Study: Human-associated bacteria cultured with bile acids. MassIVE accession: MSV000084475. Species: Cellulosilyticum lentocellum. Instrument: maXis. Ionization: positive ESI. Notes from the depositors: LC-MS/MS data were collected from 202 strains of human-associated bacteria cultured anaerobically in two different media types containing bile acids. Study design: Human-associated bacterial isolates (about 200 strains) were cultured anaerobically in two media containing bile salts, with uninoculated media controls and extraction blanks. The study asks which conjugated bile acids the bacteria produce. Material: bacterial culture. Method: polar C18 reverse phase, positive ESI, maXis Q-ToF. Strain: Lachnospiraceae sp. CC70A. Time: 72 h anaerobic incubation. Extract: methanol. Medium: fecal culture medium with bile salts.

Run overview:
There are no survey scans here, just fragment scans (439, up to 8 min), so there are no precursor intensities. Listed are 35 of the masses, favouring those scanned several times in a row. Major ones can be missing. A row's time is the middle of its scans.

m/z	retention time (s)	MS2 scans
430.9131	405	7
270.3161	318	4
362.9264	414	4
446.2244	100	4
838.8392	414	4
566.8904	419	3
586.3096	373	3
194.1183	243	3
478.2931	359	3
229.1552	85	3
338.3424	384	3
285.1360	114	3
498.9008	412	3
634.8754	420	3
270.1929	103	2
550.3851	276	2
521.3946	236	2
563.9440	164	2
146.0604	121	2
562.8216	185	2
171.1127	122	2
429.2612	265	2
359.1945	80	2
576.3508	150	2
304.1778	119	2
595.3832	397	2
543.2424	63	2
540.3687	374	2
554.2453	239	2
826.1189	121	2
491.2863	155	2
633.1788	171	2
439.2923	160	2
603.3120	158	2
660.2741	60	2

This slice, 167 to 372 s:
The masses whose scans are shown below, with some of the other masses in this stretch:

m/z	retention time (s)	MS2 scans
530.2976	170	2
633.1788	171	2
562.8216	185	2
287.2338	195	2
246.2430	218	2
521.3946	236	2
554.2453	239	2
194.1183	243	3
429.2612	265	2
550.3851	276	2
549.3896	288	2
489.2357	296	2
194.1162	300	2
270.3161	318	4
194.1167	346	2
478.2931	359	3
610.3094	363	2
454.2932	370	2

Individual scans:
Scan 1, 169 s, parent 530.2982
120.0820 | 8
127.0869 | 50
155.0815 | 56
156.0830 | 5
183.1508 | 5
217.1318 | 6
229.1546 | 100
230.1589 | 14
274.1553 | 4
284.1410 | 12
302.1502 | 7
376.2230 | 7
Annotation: Ion C27H40N5O6+, likely [M+H]+ of C27H39N5O6; structure open. Likely class: Polypeptides.
Fragment ions: 120.0820 = C8H10N+; 127.0869 = C6H11N2O+; 155.0815 = C7H11N2O2+; 183.1508 = C10H19N2O+; 229.1546 = C11H21N2O3+; 274.1553 = C15H20N3O2+; 284.1410 = C16H18N3O2+; 302.1502 = C16H20N3O3+; 376.2230 = C20H30N3O4+
Possible structures for C27H39N5O6 [M+H]+ (probability): 49% CCC(C)C(NC(=O)C1CCCN1C(=O)C(Cc1ccccc1)NC(=O)C1CCCN1C(=O)CN)C(=O)O; 21% CC(C)CC(NC(=O)C1CCCN1C(=O)C(Cc1ccccc1)NC(=O)C1CCCN1C(=O)CN)C(=O)O; 30% something else

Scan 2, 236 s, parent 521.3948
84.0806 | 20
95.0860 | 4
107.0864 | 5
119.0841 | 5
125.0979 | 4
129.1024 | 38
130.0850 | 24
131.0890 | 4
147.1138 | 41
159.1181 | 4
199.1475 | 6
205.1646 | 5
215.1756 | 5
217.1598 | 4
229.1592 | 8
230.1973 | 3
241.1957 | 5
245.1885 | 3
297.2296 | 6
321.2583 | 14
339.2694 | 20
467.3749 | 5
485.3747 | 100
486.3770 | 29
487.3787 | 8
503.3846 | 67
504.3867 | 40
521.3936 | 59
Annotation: [M+H]+, C30H52N2O5, CC(CCC(=O)NC(CCCCN)C(=O)O)C1CCC2C3CCC4CC(O)CCC4(C)C3CC(O)C12C, Lys-DCA [level 2] Ambiguous: Lys-HDCA (CC(CCC(=O)NC(CCCCN)C(=O)O)C1CCC2C3CC(O)C4CC(O)CCC4(C)C3CCC12C) fits too.
Fragment ions: 84.0806 = C5H10N+; 95.0860 = C7H11+; 107.0864 = C8H11+; 129.1024 = C6H13N2O+; 147.1138 = C6H15N2O2+; 159.1181 = C12H15+; 199.1475 = C15H19+; 229.1592 = C16H21O+; 241.1957 = C18H25+; 485.3747 = C30H49N2O3+; 503.3846 = C30H51N2O4+; 521.3936 = C30H53N2O5+ precursor

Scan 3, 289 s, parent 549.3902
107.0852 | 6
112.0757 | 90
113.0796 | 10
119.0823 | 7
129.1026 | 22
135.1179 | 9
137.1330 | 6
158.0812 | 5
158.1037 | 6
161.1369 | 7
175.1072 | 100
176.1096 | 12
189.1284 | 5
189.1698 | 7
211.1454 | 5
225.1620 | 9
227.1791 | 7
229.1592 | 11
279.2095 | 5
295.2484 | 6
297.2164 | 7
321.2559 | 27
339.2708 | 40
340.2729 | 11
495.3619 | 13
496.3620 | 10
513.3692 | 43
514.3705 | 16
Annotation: Level 3: related to the [M+H]+ ion of Lys-DCA, CC(CCC(=O)NC(CCCCN)C(=O)O)C1CCC2C3CCC4CC(O)CCC4(C)C3CC(O)C12C, with +CO (+27.9949 Da). 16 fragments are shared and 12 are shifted. Ion C31H53N2O6+, neutral C31H52N2O6. The scaffold is a hypothesis.
Fragment ions: 107.0852 = C8H11+; 112.0757 = C6H10NO+; 119.0823 = C4H11N2O2+; 129.1026 = C6H13N2O+; 135.1179 = C10H15+; 158.0812 = C7H12NO3+; 175.1072 = C7H15N2O3+; 189.1284 = C13H17O+; 211.1454 = C11H19N2O2+; 227.1791 = C17H23+; 229.1592 = C16H21O+; 321.2559 = C19H33N2O2+; 339.2708 = C24H35O+; 495.3619 = C31H47N2O3+; 513.3692 = C31H49N2O4+

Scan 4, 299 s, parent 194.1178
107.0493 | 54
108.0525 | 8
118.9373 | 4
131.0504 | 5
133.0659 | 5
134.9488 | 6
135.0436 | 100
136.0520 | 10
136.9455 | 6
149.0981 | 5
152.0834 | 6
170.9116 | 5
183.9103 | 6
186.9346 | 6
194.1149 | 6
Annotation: Composition C11H16NO2+; not identified further.
Fragment ions: 107.0493 = C7H7O+; 131.0504 = C9H7O+; 133.0659 = C9H9O+; 135.0436 = C8H7O2+
Possible structures (probability): 14% (4-carboxyphenyl)methyl-trimethylazanium, C[N+](C)(C)Cc1ccc(C(=O)O)cc1 as [M]+; 3% 2-phenyl-2-(trimethylazaniumyl)acetate, C[N+](C)(C)C(C(=O)[O-])c1ccccc1 as [M+H]+; 3% C[N+](C)(C)CC(=O)c1ccc(O)cc1 as [M]+ (in silico); 80% something else

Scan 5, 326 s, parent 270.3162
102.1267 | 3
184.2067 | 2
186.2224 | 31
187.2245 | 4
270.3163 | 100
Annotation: Composition C18H40N+; not identified further. Likely class: Organonitrogen compounds.
Fragment ions: 184.2067 = C12H26N+; 186.2224 = C12H28N+; 270.3163 = C18H40N+ precursor

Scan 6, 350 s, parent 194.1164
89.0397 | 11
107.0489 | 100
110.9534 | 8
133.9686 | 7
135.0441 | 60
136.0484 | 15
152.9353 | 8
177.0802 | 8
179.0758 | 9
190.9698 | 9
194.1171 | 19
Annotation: Composition C11H16NO2+; not identified further.
Fragment ions: 89.0397 = C7H5+; 107.0489 = C7H7O+; 135.0441 = C8H7O2+; 194.1171 = C11H16NO2+ precursor
Possible structures (probability): 14% (4-carboxyphenyl)methyl-trimethylazanium, C[N+](C)(C)Cc1ccc(C(=O)O)cc1 as [M]+; 3% 2-phenyl-2-(trimethylazaniumyl)acetate, C[N+](C)(C)C(C(=O)[O-])c1ccccc1 as [M+H]+; 3% C[N+](C)(C)CC(=O)c1ccc(O)cc1 as [M]+ (in silico); 80% something else

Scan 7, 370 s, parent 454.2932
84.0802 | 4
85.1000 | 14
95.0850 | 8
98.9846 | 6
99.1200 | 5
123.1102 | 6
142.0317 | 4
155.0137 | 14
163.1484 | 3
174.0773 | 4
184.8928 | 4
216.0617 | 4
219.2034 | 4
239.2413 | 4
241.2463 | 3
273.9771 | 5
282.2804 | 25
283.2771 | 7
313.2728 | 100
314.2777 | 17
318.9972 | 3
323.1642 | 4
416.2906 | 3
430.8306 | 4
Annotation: lysophosphatidylethanolamine; LPE 16:0; C21H44NO7P; [M+H]+.
Fragment ions: 95.0850 = C7H11+; 98.9846 = H4O4P+; 174.0773 = C7H12NO4+; 282.2804 = C18H36NO+; 313.2728 = C19H37O3+; 323.1642 = C14H28O6P+

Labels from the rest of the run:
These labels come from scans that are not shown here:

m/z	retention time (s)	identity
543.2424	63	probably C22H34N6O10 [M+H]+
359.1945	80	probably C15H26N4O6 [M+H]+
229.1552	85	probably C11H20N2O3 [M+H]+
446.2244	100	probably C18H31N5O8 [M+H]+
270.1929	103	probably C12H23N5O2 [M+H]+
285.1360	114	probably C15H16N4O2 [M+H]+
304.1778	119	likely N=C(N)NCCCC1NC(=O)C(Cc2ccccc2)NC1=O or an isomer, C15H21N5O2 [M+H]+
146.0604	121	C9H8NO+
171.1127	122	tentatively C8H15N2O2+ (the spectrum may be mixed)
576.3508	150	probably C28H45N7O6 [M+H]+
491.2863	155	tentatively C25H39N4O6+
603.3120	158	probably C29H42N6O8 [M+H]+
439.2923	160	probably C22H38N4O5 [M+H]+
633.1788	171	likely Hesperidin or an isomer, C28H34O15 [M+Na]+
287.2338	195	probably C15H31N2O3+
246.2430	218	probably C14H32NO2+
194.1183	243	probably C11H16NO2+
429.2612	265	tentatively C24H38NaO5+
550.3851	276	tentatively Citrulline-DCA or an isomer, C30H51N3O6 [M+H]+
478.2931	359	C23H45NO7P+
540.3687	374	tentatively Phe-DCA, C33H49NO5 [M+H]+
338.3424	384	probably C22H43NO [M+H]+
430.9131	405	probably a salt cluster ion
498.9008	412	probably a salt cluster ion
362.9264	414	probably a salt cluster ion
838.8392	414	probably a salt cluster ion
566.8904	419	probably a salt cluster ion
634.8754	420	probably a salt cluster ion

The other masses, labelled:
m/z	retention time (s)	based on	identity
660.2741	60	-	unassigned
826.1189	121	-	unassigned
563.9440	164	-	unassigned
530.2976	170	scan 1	probably C27H39N5O6 [M+H]+
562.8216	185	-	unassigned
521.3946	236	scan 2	putatively Lys-DCA or an isomer, C30H52N2O5 [M+H]+
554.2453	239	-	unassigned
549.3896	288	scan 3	probably C31H52N2O6 [M+H]+
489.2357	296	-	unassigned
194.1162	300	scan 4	C11H16NO2+
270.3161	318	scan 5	C18H40N+
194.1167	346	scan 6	C11H16NO2+
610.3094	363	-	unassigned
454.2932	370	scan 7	LPE 16:0, C21H44NO7P [M+H]+
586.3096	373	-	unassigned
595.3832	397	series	likely an ethoxylated polymer, in a series with steps of C2H4O